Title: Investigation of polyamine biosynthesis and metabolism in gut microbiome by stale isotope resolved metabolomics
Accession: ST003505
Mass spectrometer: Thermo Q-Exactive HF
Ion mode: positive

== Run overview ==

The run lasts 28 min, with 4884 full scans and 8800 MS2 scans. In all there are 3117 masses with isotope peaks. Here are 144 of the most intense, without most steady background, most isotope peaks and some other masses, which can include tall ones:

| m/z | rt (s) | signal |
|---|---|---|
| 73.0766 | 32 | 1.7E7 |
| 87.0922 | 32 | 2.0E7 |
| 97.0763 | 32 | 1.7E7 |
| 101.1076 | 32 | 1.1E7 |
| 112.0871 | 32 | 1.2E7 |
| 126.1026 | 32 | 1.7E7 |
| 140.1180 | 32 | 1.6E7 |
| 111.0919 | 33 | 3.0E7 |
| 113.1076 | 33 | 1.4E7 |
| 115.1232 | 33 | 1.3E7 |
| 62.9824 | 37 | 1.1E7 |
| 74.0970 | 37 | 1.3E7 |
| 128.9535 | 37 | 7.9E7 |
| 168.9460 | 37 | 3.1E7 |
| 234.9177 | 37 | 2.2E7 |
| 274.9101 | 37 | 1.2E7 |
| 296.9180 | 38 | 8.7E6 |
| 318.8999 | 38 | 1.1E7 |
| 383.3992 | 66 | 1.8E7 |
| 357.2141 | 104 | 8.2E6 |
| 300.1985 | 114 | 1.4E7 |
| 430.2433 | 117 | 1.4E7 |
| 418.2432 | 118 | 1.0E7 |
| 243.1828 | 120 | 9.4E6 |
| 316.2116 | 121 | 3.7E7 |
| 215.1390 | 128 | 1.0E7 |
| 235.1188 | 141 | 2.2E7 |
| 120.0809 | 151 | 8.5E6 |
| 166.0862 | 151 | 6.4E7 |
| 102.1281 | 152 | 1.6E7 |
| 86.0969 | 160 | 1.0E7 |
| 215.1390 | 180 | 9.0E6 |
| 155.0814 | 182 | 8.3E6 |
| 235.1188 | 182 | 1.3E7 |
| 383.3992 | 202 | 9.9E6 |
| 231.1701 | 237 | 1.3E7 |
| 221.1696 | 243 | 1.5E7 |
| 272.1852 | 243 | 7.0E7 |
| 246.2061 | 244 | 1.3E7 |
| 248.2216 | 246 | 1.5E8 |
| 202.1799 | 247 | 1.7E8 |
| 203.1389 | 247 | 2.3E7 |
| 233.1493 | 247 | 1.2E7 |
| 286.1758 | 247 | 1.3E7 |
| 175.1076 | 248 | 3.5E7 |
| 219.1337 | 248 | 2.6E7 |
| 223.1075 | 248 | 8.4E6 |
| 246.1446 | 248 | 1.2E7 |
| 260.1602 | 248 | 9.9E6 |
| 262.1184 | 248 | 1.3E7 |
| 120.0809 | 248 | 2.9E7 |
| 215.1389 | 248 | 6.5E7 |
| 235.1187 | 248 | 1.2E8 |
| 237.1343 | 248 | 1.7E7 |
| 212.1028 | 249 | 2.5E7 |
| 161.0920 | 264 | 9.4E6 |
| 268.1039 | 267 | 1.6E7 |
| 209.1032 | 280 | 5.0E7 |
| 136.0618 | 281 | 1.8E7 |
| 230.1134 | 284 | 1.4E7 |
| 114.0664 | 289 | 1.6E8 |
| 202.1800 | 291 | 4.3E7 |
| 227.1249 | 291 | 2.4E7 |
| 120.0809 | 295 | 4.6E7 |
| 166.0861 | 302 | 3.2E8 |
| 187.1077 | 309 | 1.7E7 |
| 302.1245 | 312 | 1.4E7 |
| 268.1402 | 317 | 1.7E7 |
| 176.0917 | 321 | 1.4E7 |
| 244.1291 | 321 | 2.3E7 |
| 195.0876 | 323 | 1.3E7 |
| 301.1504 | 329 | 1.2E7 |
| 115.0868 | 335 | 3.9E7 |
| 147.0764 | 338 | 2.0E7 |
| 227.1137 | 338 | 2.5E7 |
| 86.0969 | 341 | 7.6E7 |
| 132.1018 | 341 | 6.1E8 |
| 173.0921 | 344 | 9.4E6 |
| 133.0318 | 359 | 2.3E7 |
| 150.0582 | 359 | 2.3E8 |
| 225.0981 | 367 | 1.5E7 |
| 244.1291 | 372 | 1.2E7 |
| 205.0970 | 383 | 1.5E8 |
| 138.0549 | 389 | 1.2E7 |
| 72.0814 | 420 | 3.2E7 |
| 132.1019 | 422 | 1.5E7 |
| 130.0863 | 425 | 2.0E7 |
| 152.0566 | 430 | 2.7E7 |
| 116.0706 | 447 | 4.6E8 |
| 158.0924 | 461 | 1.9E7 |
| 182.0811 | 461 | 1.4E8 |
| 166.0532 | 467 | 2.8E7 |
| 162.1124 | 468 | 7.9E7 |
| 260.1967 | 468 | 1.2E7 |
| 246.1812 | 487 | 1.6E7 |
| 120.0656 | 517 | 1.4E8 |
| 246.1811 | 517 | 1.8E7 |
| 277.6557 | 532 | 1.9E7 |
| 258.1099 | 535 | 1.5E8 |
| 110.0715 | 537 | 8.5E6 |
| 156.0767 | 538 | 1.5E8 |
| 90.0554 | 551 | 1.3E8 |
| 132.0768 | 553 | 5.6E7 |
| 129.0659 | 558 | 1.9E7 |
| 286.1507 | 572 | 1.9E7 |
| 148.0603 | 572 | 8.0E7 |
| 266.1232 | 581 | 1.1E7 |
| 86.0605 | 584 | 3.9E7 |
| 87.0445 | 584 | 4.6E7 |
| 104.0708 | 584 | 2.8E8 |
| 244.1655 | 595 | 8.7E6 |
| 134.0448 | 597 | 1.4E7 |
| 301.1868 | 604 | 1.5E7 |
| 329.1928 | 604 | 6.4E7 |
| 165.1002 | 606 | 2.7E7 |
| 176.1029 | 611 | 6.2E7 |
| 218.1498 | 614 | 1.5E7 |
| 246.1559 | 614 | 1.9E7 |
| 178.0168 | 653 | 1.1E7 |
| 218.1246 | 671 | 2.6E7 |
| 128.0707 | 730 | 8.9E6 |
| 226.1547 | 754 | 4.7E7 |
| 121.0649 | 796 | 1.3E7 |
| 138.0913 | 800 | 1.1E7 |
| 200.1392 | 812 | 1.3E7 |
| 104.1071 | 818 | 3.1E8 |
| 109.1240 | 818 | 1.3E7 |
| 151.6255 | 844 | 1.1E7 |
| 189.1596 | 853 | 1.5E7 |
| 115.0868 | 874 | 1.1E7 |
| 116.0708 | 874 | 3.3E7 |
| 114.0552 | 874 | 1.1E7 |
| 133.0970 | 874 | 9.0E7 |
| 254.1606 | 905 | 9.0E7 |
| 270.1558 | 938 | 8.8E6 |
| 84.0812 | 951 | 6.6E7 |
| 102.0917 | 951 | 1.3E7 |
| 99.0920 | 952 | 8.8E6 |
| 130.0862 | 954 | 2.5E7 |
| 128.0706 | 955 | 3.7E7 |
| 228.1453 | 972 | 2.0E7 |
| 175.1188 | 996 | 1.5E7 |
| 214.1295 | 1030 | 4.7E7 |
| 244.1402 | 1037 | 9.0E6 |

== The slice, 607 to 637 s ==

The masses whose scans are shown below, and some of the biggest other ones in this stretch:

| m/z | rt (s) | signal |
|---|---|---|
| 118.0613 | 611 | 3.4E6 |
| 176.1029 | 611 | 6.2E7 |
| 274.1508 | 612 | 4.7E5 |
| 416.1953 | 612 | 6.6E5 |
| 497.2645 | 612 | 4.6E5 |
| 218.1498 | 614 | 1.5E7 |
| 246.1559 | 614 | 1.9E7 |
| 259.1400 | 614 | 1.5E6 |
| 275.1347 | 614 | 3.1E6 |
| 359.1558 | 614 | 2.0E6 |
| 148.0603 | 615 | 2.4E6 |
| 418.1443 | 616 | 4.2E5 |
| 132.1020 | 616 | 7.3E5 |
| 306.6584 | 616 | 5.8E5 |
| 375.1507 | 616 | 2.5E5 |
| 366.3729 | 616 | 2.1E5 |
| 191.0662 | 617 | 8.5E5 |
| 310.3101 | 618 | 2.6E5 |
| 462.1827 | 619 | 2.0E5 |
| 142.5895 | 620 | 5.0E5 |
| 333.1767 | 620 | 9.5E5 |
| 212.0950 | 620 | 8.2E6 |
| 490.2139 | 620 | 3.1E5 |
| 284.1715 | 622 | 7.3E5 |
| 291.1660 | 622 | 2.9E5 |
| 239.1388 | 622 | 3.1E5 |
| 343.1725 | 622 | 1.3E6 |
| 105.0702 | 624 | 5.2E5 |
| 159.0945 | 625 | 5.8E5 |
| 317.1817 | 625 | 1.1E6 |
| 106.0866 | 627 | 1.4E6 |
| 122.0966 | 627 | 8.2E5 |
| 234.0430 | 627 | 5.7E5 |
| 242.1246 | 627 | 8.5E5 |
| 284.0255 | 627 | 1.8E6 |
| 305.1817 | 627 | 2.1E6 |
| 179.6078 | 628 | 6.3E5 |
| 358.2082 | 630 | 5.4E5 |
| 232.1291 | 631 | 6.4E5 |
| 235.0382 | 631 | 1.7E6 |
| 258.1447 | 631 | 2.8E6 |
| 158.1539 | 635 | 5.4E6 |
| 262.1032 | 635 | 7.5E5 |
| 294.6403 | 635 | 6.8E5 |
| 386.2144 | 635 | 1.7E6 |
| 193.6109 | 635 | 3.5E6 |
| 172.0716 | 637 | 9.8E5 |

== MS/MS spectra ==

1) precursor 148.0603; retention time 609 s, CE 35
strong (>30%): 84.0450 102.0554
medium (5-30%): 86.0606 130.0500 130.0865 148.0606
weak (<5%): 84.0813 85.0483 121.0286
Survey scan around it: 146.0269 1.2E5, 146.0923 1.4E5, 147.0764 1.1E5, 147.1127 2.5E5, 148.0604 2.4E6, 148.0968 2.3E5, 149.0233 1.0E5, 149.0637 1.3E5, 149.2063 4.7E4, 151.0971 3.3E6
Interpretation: C5H9NO4, seen as [M+H]+. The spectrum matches glutamic acid, O=C(O)C(N)CCC(=O)O (MSI level 2).
Peak assignments: 148.0606 = C5H10NO4+ precursor; 130.0500 = C5H8NO3+; 102.0554 = C4H8NO2+; 84.0450 = C4H6NO+

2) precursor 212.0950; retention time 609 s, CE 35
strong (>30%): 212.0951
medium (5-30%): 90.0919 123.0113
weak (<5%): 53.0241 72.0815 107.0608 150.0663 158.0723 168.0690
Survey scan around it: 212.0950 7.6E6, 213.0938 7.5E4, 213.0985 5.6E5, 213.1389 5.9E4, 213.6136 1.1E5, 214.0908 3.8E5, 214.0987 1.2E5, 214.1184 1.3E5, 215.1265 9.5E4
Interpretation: Ion formula C7H18NO4S+; adduct and structure open. Confidence 1.00. Likely class: Organic sulfonic acids and derivatives.
Peak assignments: 212.0951 = C7H18NO4S+ precursor; 168.0690 = C5H14NO3S+; 123.0113 = C3H7O3S+; 90.0919 = C4H12NO+; 72.0815 = C4H10N+

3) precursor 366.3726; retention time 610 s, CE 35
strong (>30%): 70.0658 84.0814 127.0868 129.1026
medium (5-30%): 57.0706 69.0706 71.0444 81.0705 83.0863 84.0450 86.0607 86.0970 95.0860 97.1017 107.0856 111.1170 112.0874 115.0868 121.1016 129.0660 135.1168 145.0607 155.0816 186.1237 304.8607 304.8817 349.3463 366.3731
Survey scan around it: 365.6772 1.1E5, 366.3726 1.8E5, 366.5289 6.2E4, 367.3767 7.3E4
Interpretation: Best ion formula, uncertain: C24H48NO+. Confidence 0.69.
Peak assignments: 366.3731 = C24H48NO+ precursor; 349.3463 = C24H45O+; 135.1168 = C10H15+; 121.1016 = C9H13+; 111.1170 = C8H15+; 107.0856 = C8H11+; 97.1017 = C7H13+; 95.0860 = C7H11+; 86.0970 = C5H12N+; 86.0607 = C4H8NO+; 84.0814 = C5H10N+; 84.0450 = C4H6NO+; 83.0863 = C6H11+; 81.0705 = C6H9+; 70.0658 = C4H8N+; 69.0706 = C5H9+; 57.0706 = C4H9+

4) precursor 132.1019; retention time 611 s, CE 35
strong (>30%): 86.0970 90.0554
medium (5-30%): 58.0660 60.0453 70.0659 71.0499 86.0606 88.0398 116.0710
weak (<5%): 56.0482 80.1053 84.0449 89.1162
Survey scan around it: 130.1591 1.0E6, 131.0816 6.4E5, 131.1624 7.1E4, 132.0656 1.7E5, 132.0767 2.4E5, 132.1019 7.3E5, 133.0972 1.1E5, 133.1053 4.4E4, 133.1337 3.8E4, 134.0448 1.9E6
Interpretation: Ion formula C6H14NO2+; adduct and structure open. Confidence 1.00. Likely class: Carboxylic acids and derivatives.
Peak assignments: 116.0710 = C5H10NO2+; 90.0554 = C3H8NO2+; 88.0398 = C3H6NO2+; 86.0970 = C5H12N+; 86.0606 = C4H8NO+; 84.0449 = C4H6NO+; 71.0499 = C4H7O+; 70.0659 = C4H8N+; 60.0453 = C2H6NO+; 58.0660 = C3H8N+

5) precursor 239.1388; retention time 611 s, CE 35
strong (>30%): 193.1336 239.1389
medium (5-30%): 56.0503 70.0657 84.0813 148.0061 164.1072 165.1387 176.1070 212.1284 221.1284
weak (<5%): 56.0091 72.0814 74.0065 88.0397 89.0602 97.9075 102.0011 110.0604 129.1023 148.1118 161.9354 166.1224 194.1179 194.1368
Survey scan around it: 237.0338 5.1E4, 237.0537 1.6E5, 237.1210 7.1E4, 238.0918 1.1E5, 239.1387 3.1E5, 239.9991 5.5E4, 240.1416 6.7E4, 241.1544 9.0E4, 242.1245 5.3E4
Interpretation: Ion formula C12H19N2O3+; adduct and structure open. Confidence 0.98. Likely class: Carboxylic acids and derivatives.
Structure candidates for C12H18N2O3 [M+H]+, most likely first: O=C(O)C1C2CNCC(C2)C2CCCC(=O)N21: 0.04; 2-amino-6-(2-formyl-5-methylpyrrol-1-yl)hexanoic acid, Cc1ccc(C=O)n1CCCCC(N)C(=O)O (in silico): 0.04; O=C(O)C1CC2(CN1)CC1(CCCC1)NC2=O: 0.03; other: 0.89
Peak assignments: 239.1389 = C12H19N2O3+ precursor; 221.1284 = C12H17N2O2+; 212.1284 = C11H18NO3+; 194.1179 = C11H16NO2+; 193.1336 = C11H17N2O+; 176.1070 = C11H14NO+; 166.1224 = C10H16NO+; 165.1387 = C10H17N2+; 164.1072 = C10H14NO+; 148.1118 = C10H14N+; 84.0813 = C5H10N+; 70.0657 = C4H8N+; 56.0503 = C3H6N+

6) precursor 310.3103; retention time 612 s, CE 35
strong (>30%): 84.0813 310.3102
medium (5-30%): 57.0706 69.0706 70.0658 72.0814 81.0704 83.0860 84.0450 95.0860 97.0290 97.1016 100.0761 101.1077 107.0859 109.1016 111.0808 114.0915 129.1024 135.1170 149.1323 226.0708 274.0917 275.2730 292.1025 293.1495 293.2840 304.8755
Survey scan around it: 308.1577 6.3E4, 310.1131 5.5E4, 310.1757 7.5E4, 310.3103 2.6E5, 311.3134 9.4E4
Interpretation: Ion formula C20H40NO+; adduct and structure open. Confidence 0.99.
Peak assignments: 310.3102 = C20H40NO+ precursor; 293.2840 = C20H37O+; 149.1323 = C11H17+; 135.1170 = C10H15+; 114.0915 = C6H12NO+; 111.0808 = C7H11O+; 109.1016 = C8H13+; 107.0859 = C8H11+; 100.0761 = C5H10NO+; 97.1016 = C7H13+; 95.0860 = C7H11+; 84.0813 = C5H10N+; 84.0450 = C4H6NO+; 83.0860 = C6H11+; 81.0704 = C6H9+; 72.0814 = C4H10N+; 70.0658 = C4H8N+; 69.0706 = C5H9+; 57.0706 = C4H9+

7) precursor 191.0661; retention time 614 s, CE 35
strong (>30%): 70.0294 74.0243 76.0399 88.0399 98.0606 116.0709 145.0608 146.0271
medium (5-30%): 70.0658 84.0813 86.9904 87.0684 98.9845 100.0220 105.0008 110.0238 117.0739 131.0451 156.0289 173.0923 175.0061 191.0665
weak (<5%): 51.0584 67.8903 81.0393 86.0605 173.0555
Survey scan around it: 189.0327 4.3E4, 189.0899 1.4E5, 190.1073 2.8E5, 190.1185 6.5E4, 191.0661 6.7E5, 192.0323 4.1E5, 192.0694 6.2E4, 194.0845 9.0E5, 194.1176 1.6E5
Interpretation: Ion C6H11N2O5+, likely [M+H]+ of C6H10N2O5; structure open. Confidence 0.99.
Structure candidates for C6H10N2O5 [M+H]+, most likely first: NC(CC(=O)O)C(=O)NCC(=O)O: 0.08; H-ASP(GLY-OH)-OH, NC(CC(=O)NCC(=O)O)C(=O)O: 0.05; other: 0.87
Peak assignments: 191.0665 = C6H11N2O5+ precursor; 173.0555 = C6H9N2O4+; 156.0289 = C6H6NO4+; 145.0608 = C5H9N2O3+; 131.0451 = C4H7N2O3+; 116.0709 = C5H10NO2+; 110.0238 = C5H4NO2+; 98.0606 = C5H8NO+; 88.0399 = C3H6NO2+; 86.0605 = C4H8NO+; 84.0813 = C5H10N+; 76.0399 = C2H6NO2+; 74.0243 = C2H4NO2+; 70.0658 = C4H8N+; 70.0294 = C3H4NO+

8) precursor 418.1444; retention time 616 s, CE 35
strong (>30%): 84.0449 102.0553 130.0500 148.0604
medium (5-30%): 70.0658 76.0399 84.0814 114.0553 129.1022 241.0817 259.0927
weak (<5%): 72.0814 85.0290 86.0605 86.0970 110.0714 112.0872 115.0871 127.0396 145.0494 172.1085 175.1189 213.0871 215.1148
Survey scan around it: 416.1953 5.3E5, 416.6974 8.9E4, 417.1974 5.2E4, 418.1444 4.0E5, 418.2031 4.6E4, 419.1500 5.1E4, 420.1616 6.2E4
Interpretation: Ion C16H24N3O10+, likely [M+H]+ of C16H23N3O10; structure open. Confidence 0.78.
Peak assignments: 259.0927 = C10H15N2O6+; 241.0817 = C10H13N2O5+; 148.0604 = C5H10NO4+; 130.0500 = C5H8NO3+; 129.1022 = C6H13N2O+; 114.0553 = C5H8NO2+; 102.0553 = C4H8NO2+; 85.0290 = C4H5O2+; 84.0814 = C5H10N+; 84.0449 = C4H6NO+; 76.0399 = C2H6NO2+; 70.0658 = C4H8N+

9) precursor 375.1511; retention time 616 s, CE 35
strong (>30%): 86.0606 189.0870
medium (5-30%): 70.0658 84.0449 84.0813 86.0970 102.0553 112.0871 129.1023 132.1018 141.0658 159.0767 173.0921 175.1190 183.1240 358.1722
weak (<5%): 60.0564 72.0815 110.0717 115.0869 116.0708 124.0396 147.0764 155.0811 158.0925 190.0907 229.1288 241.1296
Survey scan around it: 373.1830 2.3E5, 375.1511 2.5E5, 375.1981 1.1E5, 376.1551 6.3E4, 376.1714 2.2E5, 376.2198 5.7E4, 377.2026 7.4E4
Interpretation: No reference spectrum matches. Tentative formulas, best first: C14H23N4O8+, score 0.38. Low-mass fragments fit 173.0921 C7H13N2O3+, 159.0767 C6H11N2O3+, 141.0658 C6H9N2O2+, 132.1018 C6H14NO2+, 129.1023 C6H13N2O+, 112.0871 C5H10N3+, 102.0553 C4H8NO2+, 86.0970 C5H12N+, 86.0606 C4H8NO+, 84.0813 C5H10N+, 84.0449 C4H6NO+, 70.0658 C4H8N+. Possible markers: 84.0813 (lysine or pipecolate immonium), 70.0658 (proline immonium).

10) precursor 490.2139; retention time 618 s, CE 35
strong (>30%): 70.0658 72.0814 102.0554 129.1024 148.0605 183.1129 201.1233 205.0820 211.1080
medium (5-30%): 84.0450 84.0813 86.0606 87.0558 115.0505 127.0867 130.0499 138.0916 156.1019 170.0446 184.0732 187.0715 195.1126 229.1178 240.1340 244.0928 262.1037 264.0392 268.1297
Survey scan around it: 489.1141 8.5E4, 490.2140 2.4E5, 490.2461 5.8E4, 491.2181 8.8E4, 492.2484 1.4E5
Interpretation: Ion C19H32N5O10+, likely [M+H]+ of C19H31N5O10; structure open. Confidence 0.99.
Structure candidates for C19H31N5O10 [M+H]+, most likely first: CC(C)C(NC(=O)C(N)CCC(=O)O)C(=O)NCC(=O)NCC(=O)NC(CCC(=O)O)C(=O)O (in silico): 0.18; other: 0.82
Peak assignments: 268.1297 = C12H18N3O4+; 262.1037 = C9H16N3O6+; 244.0928 = C9H14N3O5+; 240.1340 = C11H18N3O3+; 229.1178 = C8H15N5O3+•; 211.1080 = C10H15N2O3+; 205.0820 = C7H13N2O5+; 201.1233 = C9H17N2O3+; 195.1126 = C10H15N2O2+; 187.0715 = C7H11N2O4+; 183.1129 = C9H15N2O2+; 170.0446 = C7H8NO4+; 156.1019 = C8H14NO2+; 148.0605 = C5H10NO4+; 138.0916 = C8H12NO+; 130.0499 = C5H8NO3+; 129.1024 = C6H13N2O+; 127.0867 = C6H11N2O+; 115.0505 = C4H7N2O2+; 102.0554 = C4H8NO2+; 87.0558 = C3H7N2O+; 86.0606 = C4H8NO+; 84.0813 = C5H10N+; 84.0450 = C4H6NO+; 72.0814 = C4H10N+; 70.0658 = C4H8N+

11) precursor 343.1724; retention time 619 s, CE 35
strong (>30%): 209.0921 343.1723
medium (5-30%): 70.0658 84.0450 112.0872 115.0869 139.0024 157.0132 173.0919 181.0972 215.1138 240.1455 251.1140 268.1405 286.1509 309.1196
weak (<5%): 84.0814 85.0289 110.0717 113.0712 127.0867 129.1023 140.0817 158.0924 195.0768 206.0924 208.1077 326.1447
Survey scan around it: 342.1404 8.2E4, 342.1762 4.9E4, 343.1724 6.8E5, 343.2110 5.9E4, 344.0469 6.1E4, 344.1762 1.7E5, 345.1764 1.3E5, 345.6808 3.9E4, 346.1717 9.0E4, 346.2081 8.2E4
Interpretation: Ion C13H23N6O5+, likely [M+H]+ of C13H22N6O5; structure open. Confidence 0.81.
Peak assignments: 343.1723 = C13H23N6O5+ precursor; 286.1509 = C11H20N5O4+; 268.1405 = C11H18N5O3+; 251.1140 = C11H15N4O3+; 240.1455 = C10H18N5O2+; 215.1138 = C8H15N4O3+; 209.0921 = C10H13N2O3+; 206.0924 = C10H12N3O2+; 195.0768 = C9H11N2O3+; 181.0972 = C9H13N2O2+; 173.0919 = C7H13N2O3+; 158.0924 = C6H12N3O2+; 157.0132 = C6H5O5+; 140.0817 = C6H10N3O+; 129.1023 = C6H13N2O+; 127.0867 = C6H11N2O+; 115.0869 = C5H11N2O+; 113.0712 = C5H9N2O+; 112.0872 = C5H10N3+; 110.0717 = C5H8N3+; 85.0289 = C4H5O2+; 84.0814 = C5H10N+; 84.0450 = C4H6NO+; 70.0658 = C4H8N+

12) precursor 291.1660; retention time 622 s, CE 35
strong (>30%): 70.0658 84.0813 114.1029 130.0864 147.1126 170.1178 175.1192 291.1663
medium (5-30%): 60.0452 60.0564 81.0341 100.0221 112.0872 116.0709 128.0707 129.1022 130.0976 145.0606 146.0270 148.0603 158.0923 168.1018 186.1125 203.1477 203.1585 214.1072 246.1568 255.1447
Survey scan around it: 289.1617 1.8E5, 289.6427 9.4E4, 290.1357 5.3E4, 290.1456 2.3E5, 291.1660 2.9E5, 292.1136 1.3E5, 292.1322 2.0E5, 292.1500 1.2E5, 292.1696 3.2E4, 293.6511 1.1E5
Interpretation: Best ion formula, uncertain: C11H23N4O5+. Confidence 0.56.
Structure candidates for C11H22N4O5 [M+H]+, most likely first: glycylseryllysine, NCCCCC(NC(=O)C(CO)NC(=O)CN)C(=O)O: 0.15; Ser-Gly-Lys, NCCCCC(NC(=O)CNC(=O)C(N)CO)C(=O)O: 0.08; other: 0.77
Peak assignments: 291.1663 = C11H23N4O5+ precursor; 214.1072 = C10H16NO4+; 186.1125 = C9H16NO3+; 175.1192 = C6H15N4O2+; 170.1178 = C9H16NO2+; 168.1018 = C9H14NO2+; 158.0923 = C6H12N3O2+; 148.0603 = C5H10NO4+; 147.1126 = C6H15N2O2+; 145.0606 = C5H9N2O3+; 130.0976 = C5H12N3O+; 130.0864 = C6H12NO2+; 129.1022 = C6H13N2O+; 128.0707 = C6H10NO2+; 116.0709 = C5H10NO2+; 114.1029 = C5H12N3+; 112.0872 = C5H10N3+; 84.0813 = C5H10N+; 81.0341 = C5H5O+; 70.0658 = C4H8N+; 60.0452 = C2H6NO+

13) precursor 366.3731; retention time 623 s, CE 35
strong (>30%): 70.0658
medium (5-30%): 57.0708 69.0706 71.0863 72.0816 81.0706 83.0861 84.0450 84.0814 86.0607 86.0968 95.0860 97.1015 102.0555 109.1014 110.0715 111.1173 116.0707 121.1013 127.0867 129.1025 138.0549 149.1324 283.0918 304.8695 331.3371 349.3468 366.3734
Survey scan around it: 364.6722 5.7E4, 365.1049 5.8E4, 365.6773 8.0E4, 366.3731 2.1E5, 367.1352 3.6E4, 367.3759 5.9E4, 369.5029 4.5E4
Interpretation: Ion C24H48NO+, likely [M+H]+ of C24H47NO; structure open. Confidence 0.76.
Peak assignments: 366.3734 = C24H48NO+ precursor; 349.3468 = C24H45O+; 331.3371 = C24H43+; 149.1324 = C11H17+; 121.1013 = C9H13+; 111.1173 = C8H15+; 109.1014 = C8H13+; 97.1015 = C7H13+; 95.0860 = C7H11+; 86.0968 = C5H12N+; 86.0607 = C4H8NO+; 84.0814 = C5H10N+; 84.0450 = C4H6NO+; 83.0861 = C6H11+; 81.0706 = C6H9+; 72.0816 = C4H10N+; 71.0863 = C5H11+; 70.0658 = C4H8N+; 69.0706 = C5H9+; 57.0708 = C4H9+

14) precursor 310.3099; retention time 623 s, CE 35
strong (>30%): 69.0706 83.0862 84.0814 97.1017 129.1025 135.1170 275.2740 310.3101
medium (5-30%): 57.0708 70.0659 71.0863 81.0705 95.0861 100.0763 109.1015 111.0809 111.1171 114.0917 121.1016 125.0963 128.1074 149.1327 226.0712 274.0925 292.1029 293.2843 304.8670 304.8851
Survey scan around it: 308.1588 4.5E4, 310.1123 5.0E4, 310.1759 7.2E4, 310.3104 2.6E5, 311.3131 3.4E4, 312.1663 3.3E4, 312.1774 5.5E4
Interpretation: Ion formula C20H40NO+; adduct and structure open. Confidence 0.99.
Peak assignments: 310.3101 = C20H40NO+ precursor; 293.2843 = C20H37O+; 275.2740 = C20H35+; 149.1327 = C11H17+; 135.1170 = C10H15+; 128.1074 = C7H14NO+; 125.0963 = C8H13O+; 121.1016 = C9H13+; 114.0917 = C6H12NO+; 111.1171 = C8H15+; 111.0809 = C7H11O+; 109.1015 = C8H13+; 100.0763 = C5H10NO+; 97.1017 = C7H13+; 95.0861 = C7H11+; 84.0814 = C5H10N+; 83.0862 = C6H11+; 81.0705 = C6H9+; 71.0863 = C5H11+; 70.0659 = C4H8N+; 69.0706 = C5H9+; 57.0708 = C4H9+

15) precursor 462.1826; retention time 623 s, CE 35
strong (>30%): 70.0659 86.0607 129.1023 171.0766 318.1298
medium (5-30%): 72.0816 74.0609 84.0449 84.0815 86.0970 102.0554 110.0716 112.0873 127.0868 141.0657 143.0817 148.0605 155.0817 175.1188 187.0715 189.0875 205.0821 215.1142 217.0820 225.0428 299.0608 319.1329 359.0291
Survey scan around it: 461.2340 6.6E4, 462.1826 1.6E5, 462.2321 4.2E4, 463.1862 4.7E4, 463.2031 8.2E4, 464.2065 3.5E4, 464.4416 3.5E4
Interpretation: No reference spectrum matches. Tentative formulas, best first: C17H28N5O10+, score 0.46. Low-mass fragments fit 171.0766 C7H11N2O3+, 155.0817 C7H11N2O2+, 143.0817 C6H11N2O2+, 129.1023 C6H13N2O+, 127.0868 C6H11N2O+, 112.0873 C5H10N3+, 110.0716 C5H8N3+, 102.0554 C4H8NO2+, 86.0970 C5H12N+, 86.0607 C4H8NO+, 84.0815 C5H10N+, 84.0449 C4H6NO+. Possible markers: 84.0815 (lysine or pipecolate immonium).

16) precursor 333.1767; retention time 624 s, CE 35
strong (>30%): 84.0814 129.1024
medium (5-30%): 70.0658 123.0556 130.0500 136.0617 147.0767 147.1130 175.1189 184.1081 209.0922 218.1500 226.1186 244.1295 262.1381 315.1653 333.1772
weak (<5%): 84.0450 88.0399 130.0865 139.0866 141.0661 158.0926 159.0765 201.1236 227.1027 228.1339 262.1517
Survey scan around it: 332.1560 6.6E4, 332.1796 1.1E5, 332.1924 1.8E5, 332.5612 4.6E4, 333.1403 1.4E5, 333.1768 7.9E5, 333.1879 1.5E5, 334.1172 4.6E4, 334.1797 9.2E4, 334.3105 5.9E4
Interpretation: Tentatively Asp-Lys-Ala, CC(NC(=O)C(CCCCN)NC(=O)C(N)CC(=O)O)C(=O)O or a related isomer (C13H24N4O6, [M+H]+). Confidence 0.51.
Structure candidates for C13H24N4O6 [M+H]+, most likely first: Asp-Lys-Ala, CC(NC(=O)C(CCCCN)NC(=O)C(N)CC(=O)O)C(=O)O: 0.14; aspartylalanyllysine, CC(NC(=O)C(N)CC(=O)O)C(=O)NC(CCCCN)C(=O)O: 0.05; other: 0.81
Peak assignments: 333.1772 = C13H25N4O6+ precursor; 244.1295 = C10H18N3O4+; 228.1339 = C10H18N3O3+; 227.1027 = C10H15N2O4+; 226.1186 = C10H16N3O3+; 218.1500 = C9H20N3O3+; 209.0922 = C10H13N2O3+; 201.1236 = C9H17N2O3+; 184.1081 = C8H14N3O2+; 175.1189 = C6H15N4O2+; 159.0765 = C6H11N2O3+; 147.1130 = C6H15N2O2+; 147.0767 = C5H11N2O3+; 136.0617 = C4H10NO4+; 130.0500 = C5H8NO3+; 129.1024 = C6H13N2O+; 123.0556 = C6H7N2O+; 88.0399 = C3H6NO2+; 84.0814 = C5H10N+; 84.0450 = C4H6NO+; 70.0658 = C4H8N+

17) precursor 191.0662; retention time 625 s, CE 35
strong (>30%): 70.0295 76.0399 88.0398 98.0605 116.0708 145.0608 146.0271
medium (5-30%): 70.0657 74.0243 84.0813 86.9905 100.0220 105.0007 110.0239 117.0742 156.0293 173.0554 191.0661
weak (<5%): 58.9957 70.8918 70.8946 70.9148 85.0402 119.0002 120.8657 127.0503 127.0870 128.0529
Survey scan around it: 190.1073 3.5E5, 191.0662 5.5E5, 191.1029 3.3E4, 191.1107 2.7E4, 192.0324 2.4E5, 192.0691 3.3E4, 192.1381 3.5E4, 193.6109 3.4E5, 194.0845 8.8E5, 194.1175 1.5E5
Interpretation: Ion C6H11N2O5+, likely [M+H]+ of C6H10N2O5; structure open. Confidence 0.99.
Structure candidates for C6H10N2O5 [M+H]+, most likely first: NC(CC(=O)O)C(=O)NCC(=O)O: 0.08; H-ASP(GLY-OH)-OH, NC(CC(=O)NCC(=O)O)C(=O)O: 0.05; other: 0.87
Peak assignments: 191.0661 = C6H11N2O5+ precursor; 173.0554 = C6H9N2O4+; 156.0293 = C6H6NO4+; 145.0608 = C5H9N2O3+; 116.0708 = C5H10NO2+; 110.0239 = C5H4NO2+; 98.0605 = C5H8NO+; 88.0398 = C3H6NO2+; 85.0402 = C3H5N2O+; 84.0813 = C5H10N+; 76.0399 = C2H6NO2+; 74.0243 = C2H4NO2+; 70.0657 = C4H8N+; 70.0295 = C3H4NO+

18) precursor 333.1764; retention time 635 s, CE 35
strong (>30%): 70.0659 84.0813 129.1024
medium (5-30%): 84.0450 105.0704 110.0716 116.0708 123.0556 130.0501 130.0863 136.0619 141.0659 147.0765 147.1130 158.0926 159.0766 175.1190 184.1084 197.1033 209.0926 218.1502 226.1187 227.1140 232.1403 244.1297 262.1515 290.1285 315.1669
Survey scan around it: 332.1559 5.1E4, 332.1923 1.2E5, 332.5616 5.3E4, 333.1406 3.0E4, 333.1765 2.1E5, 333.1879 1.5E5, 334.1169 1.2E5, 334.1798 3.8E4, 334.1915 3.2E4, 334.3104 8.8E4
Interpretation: Tentatively Asp-Lys-Ala, CC(NC(=O)C(CCCCN)NC(=O)C(N)CC(=O)O)C(=O)O or a related isomer (C13H24N4O6, [M+H]+). Confidence 0.51. The spectrum may be mixed.
Structure candidates for C13H24N4O6 [M+H]+, most likely first: Asp-Lys-Ala, CC(NC(=O)C(CCCCN)NC(=O)C(N)CC(=O)O)C(=O)O: 0.14; aspartylalanyllysine, CC(NC(=O)C(N)CC(=O)O)C(=O)NC(CCCCN)C(=O)O: 0.05; other: 0.81
Peak assignments: 315.1669 = C13H23N4O5+; 244.1297 = C10H18N3O4+; 227.1140 = C9H15N4O3+; 226.1187 = C10H16N3O3+; 218.1502 = C9H20N3O3+; 209.0926 = C10H13N2O3+; 184.1084 = C8H14N3O2+; 175.1190 = C6H15N4O2+; 159.0766 = C6H11N2O3+; 158.0926 = C6H12N3O2+; 147.1130 = C6H15N2O2+; 147.0765 = C5H11N2O3+; 141.0659 = C6H9N2O2+; 130.0863 = C6H12NO2+; 130.0501 = C5H8NO3+; 129.1024 = C6H13N2O+; 123.0556 = C6H7N2O+; 116.0708 = C5H10NO2+; 110.0716 = C5H8N3+; 105.0704 = C8H9+; 84.0813 = C5H10N+; 84.0450 = C4H6NO+; 70.0659 = C4H8N+

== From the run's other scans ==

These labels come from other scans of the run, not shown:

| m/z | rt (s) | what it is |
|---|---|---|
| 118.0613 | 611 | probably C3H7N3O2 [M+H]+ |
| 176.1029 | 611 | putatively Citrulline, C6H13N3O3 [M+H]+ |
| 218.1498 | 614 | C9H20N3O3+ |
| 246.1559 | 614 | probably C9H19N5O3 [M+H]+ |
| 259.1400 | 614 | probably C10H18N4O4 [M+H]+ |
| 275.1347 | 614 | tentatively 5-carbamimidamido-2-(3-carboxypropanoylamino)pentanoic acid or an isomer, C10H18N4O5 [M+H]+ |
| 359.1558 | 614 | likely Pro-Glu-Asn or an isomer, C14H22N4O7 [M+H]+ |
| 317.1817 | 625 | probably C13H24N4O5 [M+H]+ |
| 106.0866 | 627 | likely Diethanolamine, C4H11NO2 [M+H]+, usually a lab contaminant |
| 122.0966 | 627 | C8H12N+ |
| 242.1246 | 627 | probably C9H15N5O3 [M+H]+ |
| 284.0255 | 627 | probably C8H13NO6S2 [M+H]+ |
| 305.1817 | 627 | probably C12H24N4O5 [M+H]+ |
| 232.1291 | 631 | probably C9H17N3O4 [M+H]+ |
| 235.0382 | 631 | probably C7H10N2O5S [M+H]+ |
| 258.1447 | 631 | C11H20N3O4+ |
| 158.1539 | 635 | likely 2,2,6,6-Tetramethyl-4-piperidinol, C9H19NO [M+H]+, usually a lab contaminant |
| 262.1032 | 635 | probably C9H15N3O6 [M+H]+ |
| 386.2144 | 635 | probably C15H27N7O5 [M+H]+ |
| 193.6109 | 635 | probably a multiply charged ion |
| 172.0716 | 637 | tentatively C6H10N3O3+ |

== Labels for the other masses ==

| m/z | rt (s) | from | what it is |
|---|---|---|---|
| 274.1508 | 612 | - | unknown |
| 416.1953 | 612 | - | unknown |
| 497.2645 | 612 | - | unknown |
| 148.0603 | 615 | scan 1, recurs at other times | putatively glutamic acid, C5H9NO4 [M+H]+ (perhaps background, or a peak's tail) |
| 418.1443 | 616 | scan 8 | probably C16H23N3O10 [M+H]+ |
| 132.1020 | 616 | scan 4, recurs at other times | C6H14NO2+ (perhaps background, or a peak's tail) |
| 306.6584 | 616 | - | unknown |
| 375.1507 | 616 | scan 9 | unknown |
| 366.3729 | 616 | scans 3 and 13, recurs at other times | probably C24H47NO [M+H]+ (perhaps background, or a peak's tail) |
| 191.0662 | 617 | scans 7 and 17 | probably C6H10N2O5 [M+H]+ |
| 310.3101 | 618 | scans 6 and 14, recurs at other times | C20H40NO+ (perhaps background, or a peak's tail) |
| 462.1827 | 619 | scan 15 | unknown |
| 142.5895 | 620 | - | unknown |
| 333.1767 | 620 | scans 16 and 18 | tentatively Asp-Lys-Ala or an isomer, C13H24N4O6 [M+H]+ |
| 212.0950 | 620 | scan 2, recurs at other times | C7H18NO4S+ (perhaps background, or a peak's tail) |
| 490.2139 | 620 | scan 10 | probably C19H31N5O10 [M+H]+ |
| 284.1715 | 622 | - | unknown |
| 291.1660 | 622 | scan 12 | tentatively C11H23N4O5+ |
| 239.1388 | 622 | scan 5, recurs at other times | C12H19N2O3+ (perhaps background, or a peak's tail) |
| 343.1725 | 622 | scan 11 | probably C13H22N6O5 [M+H]+ |
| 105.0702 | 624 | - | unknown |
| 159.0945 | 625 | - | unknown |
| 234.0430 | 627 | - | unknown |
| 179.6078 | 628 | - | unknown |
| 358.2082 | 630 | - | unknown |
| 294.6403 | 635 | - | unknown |